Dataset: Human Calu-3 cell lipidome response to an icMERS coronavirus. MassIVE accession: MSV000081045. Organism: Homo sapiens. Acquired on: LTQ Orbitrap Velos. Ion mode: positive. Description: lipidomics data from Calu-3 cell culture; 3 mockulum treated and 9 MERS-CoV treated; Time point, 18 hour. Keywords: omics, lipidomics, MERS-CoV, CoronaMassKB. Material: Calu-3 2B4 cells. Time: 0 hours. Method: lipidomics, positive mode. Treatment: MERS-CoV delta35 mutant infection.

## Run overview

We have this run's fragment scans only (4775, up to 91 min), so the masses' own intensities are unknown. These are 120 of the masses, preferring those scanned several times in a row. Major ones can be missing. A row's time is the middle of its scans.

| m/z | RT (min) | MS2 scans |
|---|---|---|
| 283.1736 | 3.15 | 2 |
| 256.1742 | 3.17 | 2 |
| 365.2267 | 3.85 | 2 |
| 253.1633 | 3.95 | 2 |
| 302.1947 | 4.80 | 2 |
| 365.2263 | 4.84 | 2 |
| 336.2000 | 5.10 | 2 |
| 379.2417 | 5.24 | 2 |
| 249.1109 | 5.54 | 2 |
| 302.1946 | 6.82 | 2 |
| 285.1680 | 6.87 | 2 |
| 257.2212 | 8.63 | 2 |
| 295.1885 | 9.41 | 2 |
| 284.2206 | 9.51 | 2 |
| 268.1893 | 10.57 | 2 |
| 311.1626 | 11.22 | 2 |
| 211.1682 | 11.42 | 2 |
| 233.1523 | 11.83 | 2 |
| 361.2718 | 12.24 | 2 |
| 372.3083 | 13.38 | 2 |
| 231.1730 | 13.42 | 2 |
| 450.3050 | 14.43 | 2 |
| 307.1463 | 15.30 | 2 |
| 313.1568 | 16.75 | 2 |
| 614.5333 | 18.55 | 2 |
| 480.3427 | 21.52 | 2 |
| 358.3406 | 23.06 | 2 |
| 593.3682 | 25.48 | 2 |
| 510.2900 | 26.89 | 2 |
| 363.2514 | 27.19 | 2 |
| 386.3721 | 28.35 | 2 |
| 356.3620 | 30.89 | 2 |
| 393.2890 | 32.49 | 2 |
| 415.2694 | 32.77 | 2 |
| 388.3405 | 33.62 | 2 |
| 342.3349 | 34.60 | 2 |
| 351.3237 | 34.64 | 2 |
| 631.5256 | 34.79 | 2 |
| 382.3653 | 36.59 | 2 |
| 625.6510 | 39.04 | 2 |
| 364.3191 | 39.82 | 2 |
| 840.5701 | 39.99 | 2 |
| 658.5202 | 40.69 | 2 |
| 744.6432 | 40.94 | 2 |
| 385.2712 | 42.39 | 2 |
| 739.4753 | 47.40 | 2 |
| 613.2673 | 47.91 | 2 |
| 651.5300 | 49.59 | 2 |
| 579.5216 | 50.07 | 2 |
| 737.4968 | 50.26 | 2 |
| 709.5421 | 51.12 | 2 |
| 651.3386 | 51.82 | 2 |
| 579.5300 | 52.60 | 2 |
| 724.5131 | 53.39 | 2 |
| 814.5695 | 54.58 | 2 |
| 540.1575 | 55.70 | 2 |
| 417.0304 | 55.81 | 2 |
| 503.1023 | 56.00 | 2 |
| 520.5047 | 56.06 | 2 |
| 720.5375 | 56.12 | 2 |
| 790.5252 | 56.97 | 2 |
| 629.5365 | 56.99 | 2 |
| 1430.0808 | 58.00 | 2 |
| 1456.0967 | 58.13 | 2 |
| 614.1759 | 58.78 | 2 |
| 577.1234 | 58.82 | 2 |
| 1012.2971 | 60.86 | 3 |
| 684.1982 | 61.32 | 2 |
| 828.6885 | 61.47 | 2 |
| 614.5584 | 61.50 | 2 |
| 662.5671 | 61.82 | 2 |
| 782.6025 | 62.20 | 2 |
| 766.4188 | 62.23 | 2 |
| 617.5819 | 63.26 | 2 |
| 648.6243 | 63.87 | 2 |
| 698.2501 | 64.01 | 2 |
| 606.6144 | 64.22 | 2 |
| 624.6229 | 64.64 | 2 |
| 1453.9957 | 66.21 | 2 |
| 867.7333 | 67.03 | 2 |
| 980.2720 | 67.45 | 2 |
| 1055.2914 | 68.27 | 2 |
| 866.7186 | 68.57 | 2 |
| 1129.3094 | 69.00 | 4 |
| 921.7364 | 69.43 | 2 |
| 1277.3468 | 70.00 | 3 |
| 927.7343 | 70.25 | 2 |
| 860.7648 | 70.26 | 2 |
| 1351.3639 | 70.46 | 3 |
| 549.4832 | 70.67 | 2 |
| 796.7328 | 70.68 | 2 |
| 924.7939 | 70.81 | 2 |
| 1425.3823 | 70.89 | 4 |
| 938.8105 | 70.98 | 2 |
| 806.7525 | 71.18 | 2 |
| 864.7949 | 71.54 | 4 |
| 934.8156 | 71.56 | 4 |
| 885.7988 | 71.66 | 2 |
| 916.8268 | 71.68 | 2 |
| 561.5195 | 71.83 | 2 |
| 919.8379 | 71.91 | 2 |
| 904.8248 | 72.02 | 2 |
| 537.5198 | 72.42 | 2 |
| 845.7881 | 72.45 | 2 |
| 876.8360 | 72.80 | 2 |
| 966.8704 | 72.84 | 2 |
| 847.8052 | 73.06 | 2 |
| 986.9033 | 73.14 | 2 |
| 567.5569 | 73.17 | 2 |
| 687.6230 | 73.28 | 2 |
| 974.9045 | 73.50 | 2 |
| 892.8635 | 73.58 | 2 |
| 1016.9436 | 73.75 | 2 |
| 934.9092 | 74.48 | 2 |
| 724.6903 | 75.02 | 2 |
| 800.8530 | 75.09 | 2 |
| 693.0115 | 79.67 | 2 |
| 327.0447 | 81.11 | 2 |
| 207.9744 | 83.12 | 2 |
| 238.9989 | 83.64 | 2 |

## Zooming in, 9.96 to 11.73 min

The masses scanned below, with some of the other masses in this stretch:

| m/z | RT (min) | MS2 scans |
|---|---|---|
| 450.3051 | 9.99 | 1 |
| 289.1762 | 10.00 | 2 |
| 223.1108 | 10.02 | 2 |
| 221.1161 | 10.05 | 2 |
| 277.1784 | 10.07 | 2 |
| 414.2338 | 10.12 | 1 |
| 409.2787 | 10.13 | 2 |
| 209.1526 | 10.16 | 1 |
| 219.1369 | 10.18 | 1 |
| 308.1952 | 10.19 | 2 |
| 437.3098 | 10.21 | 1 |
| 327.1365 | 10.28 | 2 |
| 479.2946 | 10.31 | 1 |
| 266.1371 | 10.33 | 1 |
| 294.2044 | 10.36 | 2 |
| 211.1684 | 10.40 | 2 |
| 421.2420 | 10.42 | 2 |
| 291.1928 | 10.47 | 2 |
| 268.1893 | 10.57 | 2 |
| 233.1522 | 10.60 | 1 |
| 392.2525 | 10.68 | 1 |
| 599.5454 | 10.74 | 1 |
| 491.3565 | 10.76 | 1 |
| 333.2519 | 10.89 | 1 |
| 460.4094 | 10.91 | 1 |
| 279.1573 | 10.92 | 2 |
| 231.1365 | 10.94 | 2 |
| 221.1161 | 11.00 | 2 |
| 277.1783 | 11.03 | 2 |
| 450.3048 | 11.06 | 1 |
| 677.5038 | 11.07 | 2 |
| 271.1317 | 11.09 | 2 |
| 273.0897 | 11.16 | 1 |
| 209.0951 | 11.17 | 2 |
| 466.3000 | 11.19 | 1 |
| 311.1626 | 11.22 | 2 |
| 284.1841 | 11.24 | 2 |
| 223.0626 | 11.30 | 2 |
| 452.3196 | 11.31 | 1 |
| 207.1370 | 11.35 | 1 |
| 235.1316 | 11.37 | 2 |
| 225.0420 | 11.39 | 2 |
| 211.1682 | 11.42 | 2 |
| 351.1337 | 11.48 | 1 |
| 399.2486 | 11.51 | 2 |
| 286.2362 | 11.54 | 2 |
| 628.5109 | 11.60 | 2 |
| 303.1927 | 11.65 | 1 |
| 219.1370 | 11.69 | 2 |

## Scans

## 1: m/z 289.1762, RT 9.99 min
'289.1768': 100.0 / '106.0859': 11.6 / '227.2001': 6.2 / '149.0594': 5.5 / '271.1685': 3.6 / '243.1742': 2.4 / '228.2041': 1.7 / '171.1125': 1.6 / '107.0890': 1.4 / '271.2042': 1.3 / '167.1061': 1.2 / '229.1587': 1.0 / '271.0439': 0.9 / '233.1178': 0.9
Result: By mass alone: 171.1125 C8H15N2O2+, 106.0859 C4H12NO2+.

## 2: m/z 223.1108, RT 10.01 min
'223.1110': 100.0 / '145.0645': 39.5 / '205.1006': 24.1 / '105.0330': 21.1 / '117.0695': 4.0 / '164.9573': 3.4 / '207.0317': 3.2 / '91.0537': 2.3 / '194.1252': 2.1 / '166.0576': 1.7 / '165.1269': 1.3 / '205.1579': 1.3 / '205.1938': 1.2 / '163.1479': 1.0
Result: Likely formula C16H14O ([M+H]+, ion C16H15O+). Estimated probability 0.91.
Fragment ions: 91.0537 = C7H7+ | 105.0330 = C7H5O+ | 117.0695 = C9H9+ | 145.0645 = C10H9O+ (C6H6 lost) | 205.1006 = C16H13+ (H2O lost) | 223.1110 = C16H15O+ precursor
Chance of each structure for C16H14O [M+H]+: Dypnone, CC(=CC(=O)c1ccccc1)c1ccccc1: 0.27 | 2-methyl-1,3-diphenylprop-2-en-1-one, CC(=Cc1ccccc1)C(=O)c1ccccc1: 0.04 | other: 0.69

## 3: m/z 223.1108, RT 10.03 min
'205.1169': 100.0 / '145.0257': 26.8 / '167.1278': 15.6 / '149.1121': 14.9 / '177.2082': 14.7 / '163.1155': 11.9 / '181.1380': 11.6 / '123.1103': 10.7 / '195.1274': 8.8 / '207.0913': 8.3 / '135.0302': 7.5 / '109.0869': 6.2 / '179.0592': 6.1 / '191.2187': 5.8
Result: Composition C16H15O+; not identified further. This scan alone may not settle the call. Some main peaks are unassigned, so the spectrum may be mixed.

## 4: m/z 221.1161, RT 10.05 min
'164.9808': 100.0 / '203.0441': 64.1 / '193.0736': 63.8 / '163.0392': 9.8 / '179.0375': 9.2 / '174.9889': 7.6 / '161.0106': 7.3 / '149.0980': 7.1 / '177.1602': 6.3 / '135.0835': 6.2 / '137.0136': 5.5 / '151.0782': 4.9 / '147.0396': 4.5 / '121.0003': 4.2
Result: Composition C13H17O3+; not identified further. This scan alone may not settle the call. Some main peaks are unassigned, so the spectrum may be mixed.

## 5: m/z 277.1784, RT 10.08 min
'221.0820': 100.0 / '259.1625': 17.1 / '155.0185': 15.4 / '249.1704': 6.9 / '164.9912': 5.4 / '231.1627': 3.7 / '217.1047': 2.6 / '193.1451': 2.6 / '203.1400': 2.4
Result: Composition C17H25O3+; not identified further. This scan alone may not settle the call. Some main peaks are unassigned, so the spectrum may be mixed.

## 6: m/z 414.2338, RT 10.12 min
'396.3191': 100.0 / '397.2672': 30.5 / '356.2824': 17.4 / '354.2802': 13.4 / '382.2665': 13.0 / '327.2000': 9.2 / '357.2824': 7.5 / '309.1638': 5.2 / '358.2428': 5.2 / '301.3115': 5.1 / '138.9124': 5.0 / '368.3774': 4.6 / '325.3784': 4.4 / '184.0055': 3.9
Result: Composition C21H33N3NaO4+; not identified further. Another ion of the same compound would help confirm this.

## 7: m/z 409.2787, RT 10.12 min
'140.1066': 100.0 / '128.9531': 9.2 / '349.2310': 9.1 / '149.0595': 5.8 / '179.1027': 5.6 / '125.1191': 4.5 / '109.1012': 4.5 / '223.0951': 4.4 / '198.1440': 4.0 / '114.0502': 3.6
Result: Tentative composition C21H37N4O4+. Another ion of the same compound would help confirm this. Estimated probability 0.57.
Fragment ions: 109.1012 = C8H13+ | 140.1066 = C8H14NO+ | 149.0595 = C9H9O2+ | 179.1027 = C6H15N2O4+ | 223.0951 = C12H15O4+

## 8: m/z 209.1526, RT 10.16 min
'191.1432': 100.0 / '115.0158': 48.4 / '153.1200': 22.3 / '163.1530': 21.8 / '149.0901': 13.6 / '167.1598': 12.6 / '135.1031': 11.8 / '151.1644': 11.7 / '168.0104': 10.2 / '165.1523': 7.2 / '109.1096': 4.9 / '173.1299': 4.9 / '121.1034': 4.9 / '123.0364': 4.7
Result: Tentative composition C13H21O2+. Some main peaks are unassigned, so the spectrum may be mixed.

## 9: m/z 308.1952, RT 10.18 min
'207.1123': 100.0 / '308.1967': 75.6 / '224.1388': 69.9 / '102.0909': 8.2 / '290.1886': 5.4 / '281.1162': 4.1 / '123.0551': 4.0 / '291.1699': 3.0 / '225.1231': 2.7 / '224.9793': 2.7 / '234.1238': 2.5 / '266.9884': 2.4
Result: Composition C16H26N3O3+; not identified further. Estimated probability 1.00.
Fragment ions: 102.0909 = C5H12NO+ | 123.0551 = C6H7N2O+ | 207.1123 = C11H15N2O2+ | 224.1388 = C11H18N3O2+ (C5H8O lost) | 308.1967 = C16H26N3O3+ precursor

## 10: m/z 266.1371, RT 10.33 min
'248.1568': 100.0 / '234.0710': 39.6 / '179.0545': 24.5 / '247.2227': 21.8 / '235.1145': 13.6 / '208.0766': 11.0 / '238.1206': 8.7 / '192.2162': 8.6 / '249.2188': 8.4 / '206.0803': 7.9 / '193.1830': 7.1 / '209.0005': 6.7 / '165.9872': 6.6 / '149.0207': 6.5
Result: Tentative composition C14H20NO4+. Some main peaks are unassigned, so the spectrum may be mixed.

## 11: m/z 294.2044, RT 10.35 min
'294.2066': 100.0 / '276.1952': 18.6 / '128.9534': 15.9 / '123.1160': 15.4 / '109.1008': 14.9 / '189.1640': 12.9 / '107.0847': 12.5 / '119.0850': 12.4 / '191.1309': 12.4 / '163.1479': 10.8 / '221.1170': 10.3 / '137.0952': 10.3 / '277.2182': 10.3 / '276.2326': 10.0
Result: Composition C17H28NO3+; not identified further. Estimated probability 0.98.
Fragment ions: 107.0847 = C8H11+ | 109.1008 = C8H13+ | 119.0850 = C9H11+ | 123.1160 = C9H15+ | 137.0952 = C9H13O+ | 163.1479 = C12H19+ | 189.1640 = C14H21+ | 191.1309 = C12H17NO+• | 221.1170 = C13H17O3+ (C4H11N lost) | 276.1952 = C17H26NO2+ (H2O lost) | 294.2066 = C17H28NO3+ precursor

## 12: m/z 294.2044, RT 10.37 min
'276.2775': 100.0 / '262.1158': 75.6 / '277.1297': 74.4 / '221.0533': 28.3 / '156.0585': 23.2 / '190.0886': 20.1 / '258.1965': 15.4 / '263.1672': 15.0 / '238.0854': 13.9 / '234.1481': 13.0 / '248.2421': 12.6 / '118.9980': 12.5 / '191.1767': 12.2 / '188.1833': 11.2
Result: Tentative composition C17H28NO3+. Some main peaks are unassigned, so the spectrum may be mixed.

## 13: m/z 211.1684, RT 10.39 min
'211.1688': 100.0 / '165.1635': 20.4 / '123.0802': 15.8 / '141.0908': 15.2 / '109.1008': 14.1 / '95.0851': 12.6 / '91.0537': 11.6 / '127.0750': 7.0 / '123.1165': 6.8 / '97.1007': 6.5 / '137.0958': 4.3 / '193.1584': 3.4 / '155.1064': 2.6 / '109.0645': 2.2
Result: Likely formula C13H22O2 ([M+H]+, ion C13H23O2+). Estimated probability 0.97.
Fragment ions: 91.0537 = C7H7+ | 95.0851 = C7H11+ | 97.1007 = C7H13+ | 109.0645 = C7H9O+ | 109.1008 = C8H13+ | 123.0802 = C8H11O+ (C5H12O lost) | 123.1165 = C9H15+ (C4H8O2 lost) | 127.0750 = C7H11O2+ (C6H12 lost) | 137.0958 = C9H13O+ (C4H10O lost) | 141.0908 = C8H13O2+ (C5H10 lost) | 155.1064 = C9H15O2+ (C4H8 lost) | 165.1635 = C12H21+ (CH2O2 lost) | 193.1584 = C13H21O+ (H2O lost) | 211.1688 = C13H23O2+ precursor
Chance of each structure for C13H22O2 [M+H]+: 2-heptyl-3,4-dimethyl-2H-furan-5-one, CCCCCCCC1OC(=O)C(C)=C1C: 0.18 | 5-methyl-3-(5-methylheptyl)furan-2(5H)-one, CCC(C)CCCCC1=CC(C)OC1=O: 0.07 | other: 0.75

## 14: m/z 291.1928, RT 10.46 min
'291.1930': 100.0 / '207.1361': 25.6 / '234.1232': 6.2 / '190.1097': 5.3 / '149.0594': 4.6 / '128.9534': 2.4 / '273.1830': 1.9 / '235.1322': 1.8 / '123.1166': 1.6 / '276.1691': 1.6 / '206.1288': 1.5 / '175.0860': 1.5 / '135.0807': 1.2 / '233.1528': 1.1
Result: Tentative composition C18H27O3+. The call may need more than this one scan.

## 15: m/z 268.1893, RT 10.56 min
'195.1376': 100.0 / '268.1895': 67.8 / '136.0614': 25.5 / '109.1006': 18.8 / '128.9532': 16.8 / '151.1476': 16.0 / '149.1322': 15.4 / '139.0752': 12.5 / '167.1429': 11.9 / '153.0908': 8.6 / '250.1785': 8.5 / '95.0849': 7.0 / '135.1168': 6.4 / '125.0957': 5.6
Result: Composition C15H26NO3+; not identified further. Estimated probability 0.99.
Fragment ions: 95.0849 = C7H11+ | 109.1006 = C8H13+ | 125.0957 = C8H13O+ | 135.1168 = C10H15+ | 139.0752 = C8H11O2+ | 149.1322 = C11H17+ | 151.1476 = C11H19+ | 153.0908 = C9H13O2+ | 167.1429 = C11H19O+ | 195.1376 = C12H19O2+ (C3H7NO lost) | 250.1785 = C15H24NO2+ (H2O lost) | 268.1895 = C15H26NO3+ precursor

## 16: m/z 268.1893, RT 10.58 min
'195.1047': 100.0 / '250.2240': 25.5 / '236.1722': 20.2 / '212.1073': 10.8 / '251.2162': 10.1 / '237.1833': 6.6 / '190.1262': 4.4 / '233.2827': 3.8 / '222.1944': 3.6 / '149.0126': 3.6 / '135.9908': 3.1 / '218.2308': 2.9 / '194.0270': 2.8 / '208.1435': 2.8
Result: Tentative composition C15H26NO3+. Some main peaks are unassigned, so the spectrum may be mixed.

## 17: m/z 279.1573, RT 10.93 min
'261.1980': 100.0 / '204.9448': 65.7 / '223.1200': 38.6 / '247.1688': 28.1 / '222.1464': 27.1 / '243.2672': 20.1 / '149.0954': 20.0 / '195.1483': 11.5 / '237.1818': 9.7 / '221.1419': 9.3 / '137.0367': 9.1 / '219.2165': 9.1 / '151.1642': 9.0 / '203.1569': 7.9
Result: Tentative composition C16H23O4+. Some main peaks are unassigned, so the spectrum may be mixed.

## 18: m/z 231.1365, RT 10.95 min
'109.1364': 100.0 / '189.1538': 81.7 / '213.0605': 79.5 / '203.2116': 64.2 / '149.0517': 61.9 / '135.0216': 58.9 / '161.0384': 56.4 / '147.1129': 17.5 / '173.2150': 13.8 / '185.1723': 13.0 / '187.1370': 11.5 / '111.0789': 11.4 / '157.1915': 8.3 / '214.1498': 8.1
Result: Composition C15H19O2+; not identified further. This scan alone may not settle the call. Some main peaks are unassigned, so the spectrum may be mixed.

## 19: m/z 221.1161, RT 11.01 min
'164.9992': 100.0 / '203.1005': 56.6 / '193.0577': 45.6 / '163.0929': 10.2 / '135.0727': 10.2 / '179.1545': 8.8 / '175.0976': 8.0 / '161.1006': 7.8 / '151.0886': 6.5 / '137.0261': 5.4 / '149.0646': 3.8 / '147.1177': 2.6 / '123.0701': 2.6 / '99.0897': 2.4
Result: Composition C13H17O3+; not identified further. This scan alone may not settle the call. Some main peaks are unassigned, so the spectrum may be mixed.

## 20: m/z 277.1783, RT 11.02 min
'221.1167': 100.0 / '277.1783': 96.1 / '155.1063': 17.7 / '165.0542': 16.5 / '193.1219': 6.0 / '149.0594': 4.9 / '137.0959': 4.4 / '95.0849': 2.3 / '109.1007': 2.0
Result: Composition C17H25O3+; not identified further. Estimated probability 1.00.
Fragment ions: 137.0959 = C9H13O+ | 149.0594 = C9H9O2+ | 155.1063 = C9H15O2+ | 165.0542 = C9H9O3+ | 193.1219 = C12H17O2+ (C5H8O lost) | 221.1167 = C13H17O3+ (C4H8 lost) | 277.1783 = C17H25O3+ precursor

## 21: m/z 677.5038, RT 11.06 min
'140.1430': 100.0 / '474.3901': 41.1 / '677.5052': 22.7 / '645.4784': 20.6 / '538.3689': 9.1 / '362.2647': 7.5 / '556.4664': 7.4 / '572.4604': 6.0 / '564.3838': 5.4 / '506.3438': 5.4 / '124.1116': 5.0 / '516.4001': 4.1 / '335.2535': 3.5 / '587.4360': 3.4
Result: Mass differences fit CH4O to 645.4784. By mass alone: 140.1430 C9H18N+. Formula candidates: C37H70N2NaO7+, score 0.09.

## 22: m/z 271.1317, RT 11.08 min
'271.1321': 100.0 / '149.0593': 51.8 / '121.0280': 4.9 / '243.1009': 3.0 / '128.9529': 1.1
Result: Likely bis(4-ethoxyphenyl)methanone, CCOc1ccc(C(=O)c2ccc(OCC)cc2)cc1 (C17H18O3, [M+H]+). Estimated probability 0.75.
Fragment ions: 121.0280 = C7H5O2+ | 149.0593 = C9H9O2+ (*C(=O)c1ccc(OCC)cc1) | 243.1009 = C15H15O3+ (C2H4 lost) | 271.1321 = C17H19O3+ precursor
Chance of each structure for C17H18O3 [M+H]+: bis(4-ethoxyphenyl)methanone, CCOc1ccc(C(=O)c2ccc(OCC)cc2)cc1: 0.75 | bis(3-ethyl-4-hydroxyphenyl)methanone, CCc1cc(C(=O)c2ccc(O)c(CC)c2)ccc1O: 0.03 | other: 0.22

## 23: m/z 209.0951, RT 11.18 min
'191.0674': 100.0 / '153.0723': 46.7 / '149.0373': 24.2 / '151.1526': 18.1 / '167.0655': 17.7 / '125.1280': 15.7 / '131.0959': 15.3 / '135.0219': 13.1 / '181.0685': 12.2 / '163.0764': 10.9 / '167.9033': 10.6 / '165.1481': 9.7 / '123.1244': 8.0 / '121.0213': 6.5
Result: Composition C15H13O+; not identified further. This scan alone may not settle the call. Some main peaks are unassigned, so the spectrum may be mixed.

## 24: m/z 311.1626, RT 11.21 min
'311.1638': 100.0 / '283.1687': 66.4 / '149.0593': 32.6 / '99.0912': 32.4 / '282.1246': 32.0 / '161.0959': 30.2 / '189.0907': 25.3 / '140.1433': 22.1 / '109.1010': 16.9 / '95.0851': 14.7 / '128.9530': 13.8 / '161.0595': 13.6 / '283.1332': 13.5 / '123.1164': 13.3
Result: Likely formula C20H22O3 ([M+H]+, ion C20H23O3+). Estimated probability 0.94.
Fragment ions: 95.0851 = C7H11+ | 109.1010 = C8H13+ | 123.1164 = C9H15+ | 149.0593 = C9H9O2+ | 161.0595 = C10H9O2+ | 161.0959 = C11H13O+ | 189.0907 = C12H13O2+ | 282.1246 = C18H18O3+• | 283.1332 = C18H19O3+ (C2H4 lost) | 283.1687 = C19H23O2+ (CO lost) | 311.1638 = C20H23O3+ precursor

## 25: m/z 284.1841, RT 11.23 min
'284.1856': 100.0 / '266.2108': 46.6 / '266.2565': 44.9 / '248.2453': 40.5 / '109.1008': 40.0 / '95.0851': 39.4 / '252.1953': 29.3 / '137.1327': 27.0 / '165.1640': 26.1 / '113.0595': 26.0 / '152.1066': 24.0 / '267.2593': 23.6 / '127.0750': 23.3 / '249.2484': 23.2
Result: Tentative composition C15H26NO4+. Estimated probability 0.53.
Fragment ions: 95.0851 = C7H11+ | 109.1008 = C8H13+ | 113.0595 = C6H9O2+ | 127.0750 = C7H11O2+ | 137.1327 = C10H17+ | 152.1066 = C9H14NO+ | 165.1640 = C12H21+ | 284.1856 = C15H26NO4+ precursor

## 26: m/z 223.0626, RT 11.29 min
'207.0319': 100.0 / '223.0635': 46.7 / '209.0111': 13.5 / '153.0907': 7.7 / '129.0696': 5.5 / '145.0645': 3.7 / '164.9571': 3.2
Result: Likely siloxane background ion. Estimated probability 0.95.

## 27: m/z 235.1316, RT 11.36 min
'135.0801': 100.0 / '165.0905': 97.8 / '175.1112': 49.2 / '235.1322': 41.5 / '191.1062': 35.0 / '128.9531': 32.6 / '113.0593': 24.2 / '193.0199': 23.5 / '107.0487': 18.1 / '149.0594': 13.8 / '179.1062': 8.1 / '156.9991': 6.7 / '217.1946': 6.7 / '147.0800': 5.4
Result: Composition C14H19O3+; not identified further. Estimated probability 0.99.
Fragment ions: 107.0487 = C7H7O+ | 113.0593 = C6H9O2+ | 135.0801 = C9H11O+ | 147.0800 = C10H11O+ (C4H8O2 lost) | 149.0594 = C9H9O2+ (C5H10O lost) | 165.0905 = C10H13O2+ (C4H6O lost) | 175.1112 = C12H15O+ (C2H4O2 lost) | 179.1062 = C11H15O2+ (C3H4O lost) | 191.1062 = C12H15O2+ (C2H4O lost) | 235.1322 = C14H19O3+ precursor

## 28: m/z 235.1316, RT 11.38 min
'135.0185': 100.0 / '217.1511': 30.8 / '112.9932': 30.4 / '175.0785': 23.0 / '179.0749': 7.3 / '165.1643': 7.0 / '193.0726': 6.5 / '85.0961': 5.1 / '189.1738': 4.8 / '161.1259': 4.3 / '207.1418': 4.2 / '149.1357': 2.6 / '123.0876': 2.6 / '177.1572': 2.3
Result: Composition C14H19O3+; not identified further. This scan alone may not settle the call. Some main peaks are unassigned, so the spectrum may be mixed.

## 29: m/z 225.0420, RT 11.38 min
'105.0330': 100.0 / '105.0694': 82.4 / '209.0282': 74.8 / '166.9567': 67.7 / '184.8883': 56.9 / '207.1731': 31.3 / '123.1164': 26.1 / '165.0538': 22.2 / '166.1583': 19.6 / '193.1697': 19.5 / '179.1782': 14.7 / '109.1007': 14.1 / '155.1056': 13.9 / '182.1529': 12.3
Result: By mass alone: 105.0694 C8H9+.

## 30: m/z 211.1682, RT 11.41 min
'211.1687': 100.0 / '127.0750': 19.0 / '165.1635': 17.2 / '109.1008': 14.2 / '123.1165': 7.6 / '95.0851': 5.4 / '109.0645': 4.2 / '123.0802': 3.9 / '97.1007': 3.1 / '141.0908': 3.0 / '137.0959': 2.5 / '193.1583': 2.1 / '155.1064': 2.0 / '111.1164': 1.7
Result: Likely formula C13H22O2 ([M+H]+, ion C13H23O2+). Estimated probability 0.99.
Fragment ions: 95.0851 = C7H11+ | 97.1007 = C7H13+ | 109.0645 = C7H9O+ | 109.1008 = C8H13+ | 111.1164 = C8H15+ | 123.0802 = C8H11O+ (C5H12O lost) | 123.1165 = C9H15+ (C4H8O2 lost) | 127.0750 = C7H11O2+ (C6H12 lost) | 137.0959 = C9H13O+ (C4H10O lost) | 141.0908 = C8H13O2+ (C5H10 lost) | 155.1064 = C9H15O2+ (C4H8 lost) | 165.1635 = C12H21+ (CH2O2 lost) | 193.1583 = C13H21O+ (H2O lost) | 211.1687 = C13H23O2+ precursor
Chance of each structure for C13H22O2 [M+H]+: 2-heptyl-3,4-dimethyl-2H-furan-5-one, CCCCCCCC1OC(=O)C(C)=C1C: 0.17 | 5-methyl-3-(5-methylheptyl)furan-2(5H)-one, CCC(C)CCCCC1=CC(C)OC1=O: 0.04 | 3-nonylideneoxolan-2-one, CCCCCCCCC=C1CCOC1=O: 0.03 | other: 0.76

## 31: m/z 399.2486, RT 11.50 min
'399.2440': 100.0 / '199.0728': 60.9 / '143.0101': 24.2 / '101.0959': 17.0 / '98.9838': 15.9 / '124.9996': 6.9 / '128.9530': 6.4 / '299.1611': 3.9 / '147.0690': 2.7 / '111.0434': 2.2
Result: Likely Tri(butoxyethyl)phosphate, CCCCOCCOP(=O)(OCCOCCCC)OCCOCCCC (C18H39O7P, [M+H]+). Estimated probability 0.89. Likely class: Organic phosphoric acids and derivatives.
Fragment ions: 98.9838 = H4O4P+ | 101.0959 = C6H13O+ (*CCOCCCC) | 124.9996 = C2H6O4P+ | 143.0101 = C2H8O5P+ | 199.0728 = C6H16O5P+ | 299.1611 = C12H28O6P+ (*OP(=O)(OCCOCCCC)OCCOCCCC)
Chance of each structure for C18H39O7P [M+H]+: Tri(butoxyethyl)phosphate, CCCCOCCOP(=O)(OCCOCCCC)OCCOCCCC: 0.89 | other: 0.11

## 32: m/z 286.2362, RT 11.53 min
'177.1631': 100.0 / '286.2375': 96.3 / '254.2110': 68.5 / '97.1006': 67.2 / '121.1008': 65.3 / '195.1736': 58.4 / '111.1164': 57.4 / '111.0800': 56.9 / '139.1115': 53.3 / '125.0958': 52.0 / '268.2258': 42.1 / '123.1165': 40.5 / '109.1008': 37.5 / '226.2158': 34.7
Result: Likely formula C16H31NO3 ([M+H]+, ion C16H32NO3+). Estimated probability 0.82.
Fragment ions: 97.1006 = C7H13+ | 109.1008 = C8H13+ | 111.0800 = C7H11O+ | 111.1164 = C8H15+ | 121.1008 = C9H13+ | 123.1165 = C9H15+ | 125.0958 = C8H13O+ | 139.1115 = C9H15O+ | 177.1631 = C13H21+ | 195.1736 = C13H23O+ (C3H9NO2 lost) | 226.2158 = C14H28NO+ (C2H4O2 lost) | 254.2110 = C15H28NO2+ (CH4O lost) | 268.2258 = C16H30NO2+ (H2O lost) | 286.2375 = C16H32NO3+ precursor

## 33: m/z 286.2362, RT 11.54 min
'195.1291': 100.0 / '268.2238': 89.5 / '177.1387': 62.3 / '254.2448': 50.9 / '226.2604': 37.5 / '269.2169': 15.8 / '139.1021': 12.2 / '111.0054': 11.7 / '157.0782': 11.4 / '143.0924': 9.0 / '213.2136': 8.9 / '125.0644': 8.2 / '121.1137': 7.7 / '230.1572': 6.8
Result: Tentative composition C16H32NO3+. Some main peaks are unassigned, so the spectrum may be mixed.

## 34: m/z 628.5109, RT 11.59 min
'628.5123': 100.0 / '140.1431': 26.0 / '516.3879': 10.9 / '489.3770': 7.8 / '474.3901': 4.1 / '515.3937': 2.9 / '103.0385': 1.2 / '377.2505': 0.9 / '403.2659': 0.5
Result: Formula only (level 4): ion C36H70NO7+; adduct uncertain.
Fragment ions: 103.0385 = C4H7O3+ | 140.1431 = C9H18N+ | 489.3770 = C27H53O7+ | 515.3937 = C29H55O7+ | 516.3879 = C28H54NO7+ | 628.5123 = C36H70NO7+ precursor

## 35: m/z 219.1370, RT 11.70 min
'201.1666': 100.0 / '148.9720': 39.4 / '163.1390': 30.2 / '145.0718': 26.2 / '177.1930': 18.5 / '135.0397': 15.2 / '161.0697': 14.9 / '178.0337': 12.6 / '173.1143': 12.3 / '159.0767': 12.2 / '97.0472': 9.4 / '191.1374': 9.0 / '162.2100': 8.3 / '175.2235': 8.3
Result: Composition C14H19O2+; not identified further. This scan alone may not settle the call. Some main peaks are unassigned, so the spectrum may be mixed.

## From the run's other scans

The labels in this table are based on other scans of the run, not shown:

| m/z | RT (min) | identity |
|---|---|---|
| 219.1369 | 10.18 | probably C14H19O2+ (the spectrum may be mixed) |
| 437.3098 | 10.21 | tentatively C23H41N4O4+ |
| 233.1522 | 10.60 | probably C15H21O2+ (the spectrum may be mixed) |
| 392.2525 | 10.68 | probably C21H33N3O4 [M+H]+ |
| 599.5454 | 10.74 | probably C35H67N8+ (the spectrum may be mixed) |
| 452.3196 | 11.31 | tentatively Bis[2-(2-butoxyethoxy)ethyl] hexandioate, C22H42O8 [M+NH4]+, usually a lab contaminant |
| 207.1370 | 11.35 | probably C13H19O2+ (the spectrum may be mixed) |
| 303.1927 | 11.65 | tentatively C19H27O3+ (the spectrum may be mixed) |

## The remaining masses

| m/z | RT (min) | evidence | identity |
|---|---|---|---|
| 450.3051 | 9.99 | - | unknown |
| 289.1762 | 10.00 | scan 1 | unknown |
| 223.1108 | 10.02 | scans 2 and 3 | probably C16H14O [M+H]+ |
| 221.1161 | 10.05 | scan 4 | probably C13H17O3+ (the spectrum may be mixed) |
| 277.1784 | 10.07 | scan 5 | probably C17H25O3+ (the spectrum may be mixed) |
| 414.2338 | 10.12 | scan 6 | probably C21H33N3NaO4+ |
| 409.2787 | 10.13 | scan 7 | tentatively C21H37N4O4+ |
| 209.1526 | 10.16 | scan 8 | tentatively C13H21O2+ (the spectrum may be mixed) |
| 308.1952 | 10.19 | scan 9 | C16H26N3O3+ |
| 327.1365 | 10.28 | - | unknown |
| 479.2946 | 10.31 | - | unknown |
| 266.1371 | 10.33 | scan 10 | tentatively C14H20NO4+ (the spectrum may be mixed) |
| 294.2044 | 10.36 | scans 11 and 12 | C17H28NO3+ |
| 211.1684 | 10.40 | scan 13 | probably C13H22O2 [M+H]+ |
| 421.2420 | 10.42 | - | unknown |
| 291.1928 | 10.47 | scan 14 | tentatively C18H27O3+ |
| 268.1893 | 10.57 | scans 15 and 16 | C15H26NO3+ |
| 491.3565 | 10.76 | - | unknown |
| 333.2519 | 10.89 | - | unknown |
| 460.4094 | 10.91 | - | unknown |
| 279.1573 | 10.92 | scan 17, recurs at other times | tentatively C16H23O4+ (the spectrum may be mixed) (perhaps background, or a peak's tail) |
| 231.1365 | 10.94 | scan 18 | probably C15H19O2+ (the spectrum may be mixed) |
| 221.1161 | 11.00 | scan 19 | probably C13H17O3+ (the spectrum may be mixed) |
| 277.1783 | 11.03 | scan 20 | C17H25O3+ |
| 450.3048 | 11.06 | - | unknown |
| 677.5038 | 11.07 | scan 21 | unknown |
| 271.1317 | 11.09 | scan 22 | likely bis(4-ethoxyphenyl)methanone, C17H18O3 [M+H]+ |
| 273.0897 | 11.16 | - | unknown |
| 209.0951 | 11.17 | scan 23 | probably C15H13O+ (the spectrum may be mixed) |
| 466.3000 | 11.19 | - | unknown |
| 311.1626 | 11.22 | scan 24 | probably C20H22O3 [M+H]+ |
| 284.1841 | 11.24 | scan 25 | tentatively C15H26NO4+ |
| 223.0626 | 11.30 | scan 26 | probably a siloxane background ion |
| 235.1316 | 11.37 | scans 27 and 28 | C14H19O3+ |
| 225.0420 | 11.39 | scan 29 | unknown |
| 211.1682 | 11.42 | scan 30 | probably C13H22O2 [M+H]+ |
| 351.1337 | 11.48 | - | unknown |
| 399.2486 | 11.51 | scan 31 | likely Tri(butoxyethyl)phosphate, C18H39O7P [M+H]+, usually a lab contaminant |
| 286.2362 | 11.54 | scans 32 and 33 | probably C16H31NO3 [M+H]+ |
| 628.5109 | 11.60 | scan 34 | C36H70NO7+ |
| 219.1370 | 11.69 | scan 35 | probably C14H19O2+ (the spectrum may be mixed) |